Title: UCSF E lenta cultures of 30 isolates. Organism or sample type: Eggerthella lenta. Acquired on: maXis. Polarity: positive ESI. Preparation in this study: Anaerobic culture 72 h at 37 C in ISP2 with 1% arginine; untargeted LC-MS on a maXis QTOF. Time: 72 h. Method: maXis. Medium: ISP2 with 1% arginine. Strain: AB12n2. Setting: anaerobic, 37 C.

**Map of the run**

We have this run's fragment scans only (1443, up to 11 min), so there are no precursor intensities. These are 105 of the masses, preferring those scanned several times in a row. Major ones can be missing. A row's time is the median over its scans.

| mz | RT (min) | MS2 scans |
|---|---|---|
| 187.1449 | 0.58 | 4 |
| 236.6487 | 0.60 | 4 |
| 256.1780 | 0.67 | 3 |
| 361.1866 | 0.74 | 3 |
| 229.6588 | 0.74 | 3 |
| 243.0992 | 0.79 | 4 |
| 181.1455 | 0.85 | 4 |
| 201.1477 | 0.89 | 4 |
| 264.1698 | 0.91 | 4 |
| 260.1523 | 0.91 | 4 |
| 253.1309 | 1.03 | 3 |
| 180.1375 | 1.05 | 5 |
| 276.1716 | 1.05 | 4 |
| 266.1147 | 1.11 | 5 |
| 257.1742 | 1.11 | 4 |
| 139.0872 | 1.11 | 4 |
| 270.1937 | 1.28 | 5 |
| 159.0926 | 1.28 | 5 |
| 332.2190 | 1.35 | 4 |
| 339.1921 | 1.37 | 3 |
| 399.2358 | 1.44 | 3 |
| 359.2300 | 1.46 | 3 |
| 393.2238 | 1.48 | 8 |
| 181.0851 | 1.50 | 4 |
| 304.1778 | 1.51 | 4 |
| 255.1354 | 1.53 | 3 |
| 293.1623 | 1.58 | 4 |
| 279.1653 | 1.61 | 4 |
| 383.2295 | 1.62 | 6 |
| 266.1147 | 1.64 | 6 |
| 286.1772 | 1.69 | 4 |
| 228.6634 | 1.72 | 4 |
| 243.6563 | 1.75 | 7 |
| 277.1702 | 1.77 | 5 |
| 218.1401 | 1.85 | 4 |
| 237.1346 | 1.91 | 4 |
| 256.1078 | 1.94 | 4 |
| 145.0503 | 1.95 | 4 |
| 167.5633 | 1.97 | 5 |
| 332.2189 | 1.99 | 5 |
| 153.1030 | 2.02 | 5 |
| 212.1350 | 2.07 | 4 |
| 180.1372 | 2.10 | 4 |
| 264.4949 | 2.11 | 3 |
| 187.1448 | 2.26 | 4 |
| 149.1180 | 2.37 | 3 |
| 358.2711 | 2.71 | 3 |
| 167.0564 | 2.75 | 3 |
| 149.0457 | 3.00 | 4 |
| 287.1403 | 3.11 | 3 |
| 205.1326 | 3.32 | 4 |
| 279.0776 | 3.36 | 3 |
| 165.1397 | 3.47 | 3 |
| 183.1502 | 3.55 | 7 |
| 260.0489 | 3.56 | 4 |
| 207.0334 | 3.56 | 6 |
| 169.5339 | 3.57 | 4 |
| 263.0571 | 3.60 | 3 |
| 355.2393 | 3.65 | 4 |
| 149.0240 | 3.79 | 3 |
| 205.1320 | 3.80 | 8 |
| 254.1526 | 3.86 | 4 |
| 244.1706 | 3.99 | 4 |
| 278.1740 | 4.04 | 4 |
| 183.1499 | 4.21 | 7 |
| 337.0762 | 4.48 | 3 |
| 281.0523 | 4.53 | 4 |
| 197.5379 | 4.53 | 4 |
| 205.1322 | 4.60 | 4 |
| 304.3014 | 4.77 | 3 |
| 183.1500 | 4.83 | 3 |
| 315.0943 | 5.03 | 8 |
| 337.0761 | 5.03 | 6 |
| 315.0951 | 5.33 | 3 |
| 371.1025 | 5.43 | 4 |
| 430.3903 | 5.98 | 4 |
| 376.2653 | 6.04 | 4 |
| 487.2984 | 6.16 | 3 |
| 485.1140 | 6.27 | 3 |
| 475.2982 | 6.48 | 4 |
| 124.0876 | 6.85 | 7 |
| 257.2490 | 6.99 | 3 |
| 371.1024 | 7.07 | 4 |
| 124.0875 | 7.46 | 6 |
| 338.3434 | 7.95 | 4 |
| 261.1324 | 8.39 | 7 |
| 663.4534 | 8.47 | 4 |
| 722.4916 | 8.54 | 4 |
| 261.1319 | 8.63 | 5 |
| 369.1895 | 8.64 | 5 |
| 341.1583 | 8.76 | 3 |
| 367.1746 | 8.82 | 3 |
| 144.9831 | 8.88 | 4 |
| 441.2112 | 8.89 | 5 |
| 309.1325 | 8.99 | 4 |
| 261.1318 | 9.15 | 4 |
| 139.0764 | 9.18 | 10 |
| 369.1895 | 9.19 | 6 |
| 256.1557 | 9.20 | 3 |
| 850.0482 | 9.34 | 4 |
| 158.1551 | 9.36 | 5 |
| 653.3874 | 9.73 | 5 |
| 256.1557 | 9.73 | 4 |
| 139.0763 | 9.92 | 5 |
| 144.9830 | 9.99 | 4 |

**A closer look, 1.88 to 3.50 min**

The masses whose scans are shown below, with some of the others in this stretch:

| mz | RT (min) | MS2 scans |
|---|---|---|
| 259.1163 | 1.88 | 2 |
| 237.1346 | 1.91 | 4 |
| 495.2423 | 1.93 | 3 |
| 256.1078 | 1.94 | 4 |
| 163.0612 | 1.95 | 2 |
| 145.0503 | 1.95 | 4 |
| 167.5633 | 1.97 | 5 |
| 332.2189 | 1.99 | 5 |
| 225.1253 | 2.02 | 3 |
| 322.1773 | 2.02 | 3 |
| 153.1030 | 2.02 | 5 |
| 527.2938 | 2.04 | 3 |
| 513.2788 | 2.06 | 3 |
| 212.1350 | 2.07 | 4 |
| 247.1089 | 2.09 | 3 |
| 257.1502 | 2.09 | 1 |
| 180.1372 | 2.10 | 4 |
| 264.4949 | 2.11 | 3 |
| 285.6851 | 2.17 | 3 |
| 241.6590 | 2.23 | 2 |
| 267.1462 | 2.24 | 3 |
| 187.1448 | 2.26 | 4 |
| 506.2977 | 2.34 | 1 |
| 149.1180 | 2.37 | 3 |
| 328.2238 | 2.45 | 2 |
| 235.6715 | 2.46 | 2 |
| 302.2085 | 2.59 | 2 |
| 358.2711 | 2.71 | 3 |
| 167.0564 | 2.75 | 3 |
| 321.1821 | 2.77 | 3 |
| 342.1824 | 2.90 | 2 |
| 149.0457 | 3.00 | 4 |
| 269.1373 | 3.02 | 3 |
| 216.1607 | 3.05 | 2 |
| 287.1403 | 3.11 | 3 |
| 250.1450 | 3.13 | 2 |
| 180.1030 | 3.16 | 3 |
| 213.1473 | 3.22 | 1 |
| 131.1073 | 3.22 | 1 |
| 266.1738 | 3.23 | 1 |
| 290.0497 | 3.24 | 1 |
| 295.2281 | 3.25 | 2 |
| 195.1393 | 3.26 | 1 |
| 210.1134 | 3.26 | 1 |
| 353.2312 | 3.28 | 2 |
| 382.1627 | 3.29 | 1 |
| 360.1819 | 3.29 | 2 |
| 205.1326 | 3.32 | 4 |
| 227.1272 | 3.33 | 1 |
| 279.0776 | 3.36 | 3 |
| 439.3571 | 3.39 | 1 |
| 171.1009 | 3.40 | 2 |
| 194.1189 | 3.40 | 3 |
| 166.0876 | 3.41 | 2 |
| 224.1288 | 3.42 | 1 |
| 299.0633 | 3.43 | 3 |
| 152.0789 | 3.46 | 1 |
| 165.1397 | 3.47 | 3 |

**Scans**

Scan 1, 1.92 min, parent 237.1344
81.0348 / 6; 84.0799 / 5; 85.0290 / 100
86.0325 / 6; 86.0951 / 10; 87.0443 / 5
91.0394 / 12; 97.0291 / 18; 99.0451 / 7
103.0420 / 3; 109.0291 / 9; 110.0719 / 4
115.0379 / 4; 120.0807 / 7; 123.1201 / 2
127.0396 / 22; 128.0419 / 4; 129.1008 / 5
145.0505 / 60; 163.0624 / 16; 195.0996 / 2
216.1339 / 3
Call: C10H21O6+; most likely C10H20O6 as [M+H]+. No structure assigned. Class: Organooxygen compounds.
Structure candidates for C10H20O6 [M+H]+, most likely first:
Butyl-a-glucopyranoside, CCCCOC1OC(CO)C(O)C(O)C1O: 0.11
2-butan-2-yloxy-6-(hydroxymethyl)oxane-3,4,5-triol, CCC(C)OC1OC(CO)C(O)C(O)C1O: 0.05
2-(hydroxymethyl)-6-(2-methylpropoxy)oxane-3,4,5-triol, CC(C)COC1OC(CO)C(O)C(O)C1O: 0.05
none of these: 0.79
Peaks:
127.0396 C6H7O3+
109.0291 C6H5O2+
99.0451 C5H7O2+
97.0291 C5H5O2+
91.0394 C3H7O3+
87.0443 C4H7O2+
85.0290 C4H5O2+

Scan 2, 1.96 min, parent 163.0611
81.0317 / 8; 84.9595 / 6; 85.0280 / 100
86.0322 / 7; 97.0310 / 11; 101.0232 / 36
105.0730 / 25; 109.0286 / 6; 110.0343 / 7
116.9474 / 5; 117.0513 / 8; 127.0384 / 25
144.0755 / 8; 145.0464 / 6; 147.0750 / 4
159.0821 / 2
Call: The ion is C6H11O5+.
Peaks:
127.0384 C6H7O3+
109.0286 C6H5O2+
101.0232 C4H5O3+
85.0280 C4H5O2+

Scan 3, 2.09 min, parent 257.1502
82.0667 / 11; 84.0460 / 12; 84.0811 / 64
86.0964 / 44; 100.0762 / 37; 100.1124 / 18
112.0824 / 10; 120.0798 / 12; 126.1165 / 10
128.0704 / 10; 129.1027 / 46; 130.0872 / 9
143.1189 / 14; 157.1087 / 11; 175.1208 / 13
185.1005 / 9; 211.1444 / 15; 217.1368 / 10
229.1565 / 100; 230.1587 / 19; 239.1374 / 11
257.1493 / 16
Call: Best ion formula, uncertain: C12H21N2O4+.
Peaks:
257.1493 precursor
229.1565 C11H21N2O3+
211.1444 C11H19N2O2+
143.1189 C7H15N2O+
130.0872 C6H12NO2+
129.1027 C6H13N2O+
128.0704 C6H10NO2+
100.1124 C6H14N+
100.0762 C5H10NO+
86.0964 C5H12N+
84.0811 C5H10N+

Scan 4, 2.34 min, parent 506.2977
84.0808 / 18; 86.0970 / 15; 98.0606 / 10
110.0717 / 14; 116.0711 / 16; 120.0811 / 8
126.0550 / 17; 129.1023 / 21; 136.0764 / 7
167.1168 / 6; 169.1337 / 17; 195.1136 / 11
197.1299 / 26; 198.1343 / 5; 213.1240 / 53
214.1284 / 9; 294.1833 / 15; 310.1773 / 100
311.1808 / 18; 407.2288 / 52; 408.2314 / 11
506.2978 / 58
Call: C25H40N5O6+; most likely C25H39N5O6 as [M+H]+. No structure assigned.
Structure candidates for C25H39N5O6 [M+H]+, most likely first:
CC(C)C(N)C(=O)N1CCCC1C(=O)N1CCCC1C(=O)N1CCCC1C(=O)N1CCCC1C(=O)O (in silico): 0.20
none of these: 0.80
Peaks:
506.2978 precursor
407.2288 C20H31N4O5+
310.1773 C15H24N3O4+
213.1240 C10H17N2O3+
197.1299 C10H17N2O2+
195.1136 C10H15N2O2+
169.1337 C9H17N2O+
136.0764 C8H10NO+
129.1023 C6H13N2O+
126.0550 C6H8NO2+
120.0811 C8H10N+
116.0711 C5H10NO2+
110.0717 C5H8N3+
98.0606 C5H8NO+
86.0970 C5H12N+
84.0808 C5H10N+

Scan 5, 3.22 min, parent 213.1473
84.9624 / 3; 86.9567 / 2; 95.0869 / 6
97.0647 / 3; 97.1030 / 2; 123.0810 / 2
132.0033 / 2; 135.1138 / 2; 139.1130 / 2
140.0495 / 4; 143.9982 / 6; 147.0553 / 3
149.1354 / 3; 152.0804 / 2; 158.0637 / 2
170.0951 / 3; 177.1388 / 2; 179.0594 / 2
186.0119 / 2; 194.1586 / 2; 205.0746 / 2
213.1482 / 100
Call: Fragments with one fitting formula: 139.1130 C9H15O+, 123.0810 C8H11O+.

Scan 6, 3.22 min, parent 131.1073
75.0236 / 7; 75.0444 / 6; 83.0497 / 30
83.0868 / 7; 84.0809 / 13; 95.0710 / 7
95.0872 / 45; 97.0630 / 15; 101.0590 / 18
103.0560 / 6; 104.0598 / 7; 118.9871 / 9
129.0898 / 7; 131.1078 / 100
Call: Precursor loses 2 H2O to 95.0872, C4H8 to 75.0444. Fragments with one fitting formula: 84.0809 C5H10N+, 75.0444 C3H7O2+. Commonly read as 84.0809 (lysine or pipecolate immonium), though other structures fit.

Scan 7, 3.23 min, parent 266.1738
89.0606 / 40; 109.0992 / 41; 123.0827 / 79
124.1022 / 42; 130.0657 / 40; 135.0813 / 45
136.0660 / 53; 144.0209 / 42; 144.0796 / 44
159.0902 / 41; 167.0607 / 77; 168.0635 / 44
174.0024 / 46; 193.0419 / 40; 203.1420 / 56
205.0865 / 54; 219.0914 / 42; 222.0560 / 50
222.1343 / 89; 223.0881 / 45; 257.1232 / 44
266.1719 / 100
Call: The ion is C13H25NNaO3+. This ion alone may not settle the call. Some main peaks are unassigned, so the spectrum may be mixed.

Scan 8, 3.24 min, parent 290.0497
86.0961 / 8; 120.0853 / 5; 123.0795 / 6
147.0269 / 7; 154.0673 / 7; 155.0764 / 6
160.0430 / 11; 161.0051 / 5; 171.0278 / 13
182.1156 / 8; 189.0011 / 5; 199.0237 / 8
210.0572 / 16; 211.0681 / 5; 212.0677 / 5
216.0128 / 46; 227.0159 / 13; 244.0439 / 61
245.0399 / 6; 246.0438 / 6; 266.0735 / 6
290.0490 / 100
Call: Best ion formula, uncertain: C14H12NO4S+. This scan alone may not settle the call.
Peaks:
290.0490 precursor
244.0439 C13H10NO2S+
227.0159 C13H7O2S+
216.0128 C11H6NO2S+
161.0051 C9H5OS+
147.0269 C9H7S+

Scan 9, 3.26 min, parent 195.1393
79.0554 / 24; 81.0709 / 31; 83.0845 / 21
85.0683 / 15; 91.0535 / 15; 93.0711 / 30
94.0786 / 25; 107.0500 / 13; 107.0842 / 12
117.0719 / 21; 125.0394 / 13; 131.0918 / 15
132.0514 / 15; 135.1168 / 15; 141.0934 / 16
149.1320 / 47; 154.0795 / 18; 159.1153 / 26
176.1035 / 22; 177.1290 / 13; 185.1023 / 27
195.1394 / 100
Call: Best ion formula, uncertain: C12H19O2+.

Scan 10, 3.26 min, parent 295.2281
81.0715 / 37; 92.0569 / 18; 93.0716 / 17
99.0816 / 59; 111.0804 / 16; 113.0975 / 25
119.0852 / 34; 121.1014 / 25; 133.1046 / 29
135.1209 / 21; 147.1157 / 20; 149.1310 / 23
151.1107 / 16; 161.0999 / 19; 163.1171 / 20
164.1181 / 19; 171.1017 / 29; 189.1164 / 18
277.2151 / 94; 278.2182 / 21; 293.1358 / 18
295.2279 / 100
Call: The ion is C18H31O3+.

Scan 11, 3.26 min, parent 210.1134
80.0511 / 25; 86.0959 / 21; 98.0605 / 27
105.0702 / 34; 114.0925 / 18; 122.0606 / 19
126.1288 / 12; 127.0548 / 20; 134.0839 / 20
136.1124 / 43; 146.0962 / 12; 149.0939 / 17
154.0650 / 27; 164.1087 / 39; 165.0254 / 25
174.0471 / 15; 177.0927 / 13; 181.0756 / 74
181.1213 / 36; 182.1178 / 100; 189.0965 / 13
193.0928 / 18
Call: The ion is C11H16NO3+.

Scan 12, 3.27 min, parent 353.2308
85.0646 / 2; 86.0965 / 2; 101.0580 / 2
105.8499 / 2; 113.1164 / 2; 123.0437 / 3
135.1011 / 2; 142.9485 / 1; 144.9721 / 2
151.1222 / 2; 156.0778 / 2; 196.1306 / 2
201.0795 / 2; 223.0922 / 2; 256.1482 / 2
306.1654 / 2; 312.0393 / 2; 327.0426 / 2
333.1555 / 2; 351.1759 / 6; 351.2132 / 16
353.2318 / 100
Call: Fragments with one fitting formula: 135.1011 C6H15O3+, 86.0965 C5H12N+.

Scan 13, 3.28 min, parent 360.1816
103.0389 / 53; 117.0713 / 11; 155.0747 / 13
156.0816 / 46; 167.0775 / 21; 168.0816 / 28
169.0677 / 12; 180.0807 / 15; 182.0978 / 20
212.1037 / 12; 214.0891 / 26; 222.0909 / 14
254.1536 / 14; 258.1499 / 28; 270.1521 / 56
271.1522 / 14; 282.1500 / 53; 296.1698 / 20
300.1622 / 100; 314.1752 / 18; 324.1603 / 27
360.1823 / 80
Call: C20H26NO5+; most likely C20H25NO5 as [M+H]+. No structure assigned.
Peaks:
360.1823 precursor
324.1603 C20H22NO3+
314.1752 C19H24NO3+
282.1500 C18H20NO2+
258.1499 C16H20NO2+
254.1536 C17H20NO+
212.1037 C11H16O4+•
182.0978 C13H12N+
180.0807 C13H10N+
168.0816 C12H10N+
156.0816 C11H10N+
103.0389 C4H7O3+

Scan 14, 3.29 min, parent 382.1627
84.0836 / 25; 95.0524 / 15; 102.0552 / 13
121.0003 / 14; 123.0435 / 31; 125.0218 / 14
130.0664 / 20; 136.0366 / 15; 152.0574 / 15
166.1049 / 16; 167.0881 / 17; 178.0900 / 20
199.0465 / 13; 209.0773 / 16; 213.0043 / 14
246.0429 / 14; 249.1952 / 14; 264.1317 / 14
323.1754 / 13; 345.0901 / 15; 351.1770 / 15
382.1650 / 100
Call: Appears at about the same time as scan 13, and together they fit one molecule, C20H25NO5, as [M+H]+ there and [M+Na]+ here. So this ion is probably C20H25NNaO5+.

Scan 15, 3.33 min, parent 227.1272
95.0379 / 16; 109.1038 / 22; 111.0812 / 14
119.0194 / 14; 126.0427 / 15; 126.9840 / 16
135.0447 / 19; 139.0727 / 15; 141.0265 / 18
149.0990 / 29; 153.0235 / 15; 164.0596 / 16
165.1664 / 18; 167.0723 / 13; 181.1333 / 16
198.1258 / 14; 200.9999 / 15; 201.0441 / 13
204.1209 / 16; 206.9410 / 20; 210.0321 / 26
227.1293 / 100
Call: Best ion formula, uncertain: C12H19O4+. This spectrum alone may not be enough to confirm it. Some main peaks are unassigned, so the spectrum may be mixed.

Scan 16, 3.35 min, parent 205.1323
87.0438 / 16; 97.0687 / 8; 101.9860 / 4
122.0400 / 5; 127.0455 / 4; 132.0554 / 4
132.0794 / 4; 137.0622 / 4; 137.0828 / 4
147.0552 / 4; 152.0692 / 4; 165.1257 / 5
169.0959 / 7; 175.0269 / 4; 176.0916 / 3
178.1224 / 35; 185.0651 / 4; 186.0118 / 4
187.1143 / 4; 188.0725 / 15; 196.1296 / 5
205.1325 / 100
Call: Best ion formula, uncertain: C10H18N2NaO+. This ion alone may not settle the call.

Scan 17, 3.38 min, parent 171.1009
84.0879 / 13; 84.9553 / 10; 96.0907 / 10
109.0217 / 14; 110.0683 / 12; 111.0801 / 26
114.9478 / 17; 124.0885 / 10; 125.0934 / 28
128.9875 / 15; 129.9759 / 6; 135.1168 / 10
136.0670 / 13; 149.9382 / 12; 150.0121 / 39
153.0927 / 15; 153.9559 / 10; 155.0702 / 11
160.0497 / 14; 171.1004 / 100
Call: Best ion formula, uncertain: C9H15O3+. This ion alone may not settle the call.

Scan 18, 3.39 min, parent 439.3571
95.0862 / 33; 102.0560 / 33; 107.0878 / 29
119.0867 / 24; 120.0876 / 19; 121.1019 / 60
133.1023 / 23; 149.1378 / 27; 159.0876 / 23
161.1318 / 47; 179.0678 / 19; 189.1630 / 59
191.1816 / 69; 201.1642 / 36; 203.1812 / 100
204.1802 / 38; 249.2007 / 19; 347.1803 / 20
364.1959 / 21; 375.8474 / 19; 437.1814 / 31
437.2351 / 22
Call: The ion is C30H47O2+. Some main peaks are unassigned, so the spectrum may be mixed.

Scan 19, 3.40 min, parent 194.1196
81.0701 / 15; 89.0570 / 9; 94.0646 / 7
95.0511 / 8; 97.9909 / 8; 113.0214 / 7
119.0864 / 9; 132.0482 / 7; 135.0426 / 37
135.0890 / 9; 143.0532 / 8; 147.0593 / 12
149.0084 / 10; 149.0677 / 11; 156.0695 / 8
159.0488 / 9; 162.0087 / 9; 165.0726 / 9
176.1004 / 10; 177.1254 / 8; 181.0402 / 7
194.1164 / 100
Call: Precursor loses C2H5NO2 to 119.0864. Fragments with one fitting formula: 119.0864 C9H11+, 81.0701 C6H9+.

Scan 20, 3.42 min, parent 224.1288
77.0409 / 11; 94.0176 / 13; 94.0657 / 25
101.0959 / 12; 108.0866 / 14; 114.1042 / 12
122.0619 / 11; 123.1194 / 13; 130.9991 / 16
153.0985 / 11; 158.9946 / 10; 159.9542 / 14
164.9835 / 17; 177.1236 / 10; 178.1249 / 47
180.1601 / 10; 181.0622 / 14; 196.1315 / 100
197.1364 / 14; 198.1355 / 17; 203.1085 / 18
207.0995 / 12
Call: Best ion formula, uncertain: C12H18NO3+.

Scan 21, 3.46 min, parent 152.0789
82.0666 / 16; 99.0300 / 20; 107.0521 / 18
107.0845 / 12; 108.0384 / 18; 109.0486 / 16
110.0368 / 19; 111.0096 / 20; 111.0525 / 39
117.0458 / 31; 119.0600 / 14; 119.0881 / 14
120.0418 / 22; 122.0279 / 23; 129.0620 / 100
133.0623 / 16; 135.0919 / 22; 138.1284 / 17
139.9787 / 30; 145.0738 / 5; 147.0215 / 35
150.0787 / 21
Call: Not annotated.

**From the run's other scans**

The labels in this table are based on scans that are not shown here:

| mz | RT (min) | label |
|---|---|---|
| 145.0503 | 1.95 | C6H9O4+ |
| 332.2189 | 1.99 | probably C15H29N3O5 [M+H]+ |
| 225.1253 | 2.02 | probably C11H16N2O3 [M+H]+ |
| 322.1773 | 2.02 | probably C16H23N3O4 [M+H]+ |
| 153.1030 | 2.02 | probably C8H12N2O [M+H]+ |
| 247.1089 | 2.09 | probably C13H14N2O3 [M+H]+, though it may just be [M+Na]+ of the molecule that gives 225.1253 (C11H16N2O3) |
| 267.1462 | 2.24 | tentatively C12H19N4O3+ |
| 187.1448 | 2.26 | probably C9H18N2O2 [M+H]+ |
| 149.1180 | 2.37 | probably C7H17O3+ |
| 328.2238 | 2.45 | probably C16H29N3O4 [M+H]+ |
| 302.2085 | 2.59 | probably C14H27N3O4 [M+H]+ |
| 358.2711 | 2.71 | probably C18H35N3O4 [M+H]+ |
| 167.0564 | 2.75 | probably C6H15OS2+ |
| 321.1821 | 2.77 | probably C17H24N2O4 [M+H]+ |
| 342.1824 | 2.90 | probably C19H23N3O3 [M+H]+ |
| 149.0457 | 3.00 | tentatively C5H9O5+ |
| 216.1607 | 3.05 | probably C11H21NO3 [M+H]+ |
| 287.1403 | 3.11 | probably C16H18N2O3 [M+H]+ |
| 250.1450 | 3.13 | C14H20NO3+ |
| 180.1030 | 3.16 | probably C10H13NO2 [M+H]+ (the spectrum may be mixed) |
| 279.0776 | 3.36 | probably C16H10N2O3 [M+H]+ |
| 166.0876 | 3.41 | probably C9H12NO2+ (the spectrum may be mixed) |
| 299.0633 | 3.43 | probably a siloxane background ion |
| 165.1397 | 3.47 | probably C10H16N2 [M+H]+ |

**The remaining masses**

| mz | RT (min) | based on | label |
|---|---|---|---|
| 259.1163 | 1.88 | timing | probably [M+Na]+ of the molecule that gives 237.1346 (C10H20O6) |
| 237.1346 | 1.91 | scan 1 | probably C10H20O6 [M+H]+ |
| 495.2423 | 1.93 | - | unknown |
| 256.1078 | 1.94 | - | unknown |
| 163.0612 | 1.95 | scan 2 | C6H11O5+ |
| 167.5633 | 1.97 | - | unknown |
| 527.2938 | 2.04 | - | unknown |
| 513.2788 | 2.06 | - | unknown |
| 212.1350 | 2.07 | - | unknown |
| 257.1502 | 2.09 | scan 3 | tentatively C12H21N2O4+ |
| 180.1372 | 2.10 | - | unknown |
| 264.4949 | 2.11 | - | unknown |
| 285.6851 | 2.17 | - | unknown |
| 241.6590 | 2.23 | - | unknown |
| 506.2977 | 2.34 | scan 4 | probably C25H39N5O6 [M+H]+ |
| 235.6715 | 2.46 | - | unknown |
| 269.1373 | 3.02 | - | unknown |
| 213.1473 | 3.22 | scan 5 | unknown |
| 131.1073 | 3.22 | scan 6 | unknown |
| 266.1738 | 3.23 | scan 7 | probably C13H25NNaO3+ (the spectrum may be mixed) |
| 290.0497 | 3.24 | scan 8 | tentatively C14H12NO4S+ |
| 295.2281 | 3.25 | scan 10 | probably C18H31O3+ |
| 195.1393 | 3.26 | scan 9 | tentatively C12H19O2+ |
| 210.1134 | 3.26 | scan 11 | probably C11H16NO3+ |
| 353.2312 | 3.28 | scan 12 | unknown |
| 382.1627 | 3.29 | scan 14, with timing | probably [M+Na]+ of the molecule that gives 360.1819 (C20H25NO5) |
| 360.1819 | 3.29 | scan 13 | probably C20H25NO5 [M+H]+ |
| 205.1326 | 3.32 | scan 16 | tentatively C10H18N2NaO+ |
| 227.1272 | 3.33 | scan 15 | tentatively C12H19O4+ (the spectrum may be mixed) |
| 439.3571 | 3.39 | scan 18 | probably C30H47O2+ (the spectrum may be mixed) |
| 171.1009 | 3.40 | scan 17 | tentatively C9H15O3+ |
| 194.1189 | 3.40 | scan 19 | unknown |
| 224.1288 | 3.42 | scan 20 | tentatively C12H18NO3+ |
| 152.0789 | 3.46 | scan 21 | unknown |

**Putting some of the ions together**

- At 1.91 min, 2 masses probably come from one molecule, C10H20O6: 237.1346 [M+H]+ and 259.1163 [M+Na]+.
- At 3.29 min, 2 masses probably come from one molecule, C20H25NO5: 360.1819 [M+H]+ and 382.1627 [M+Na]+.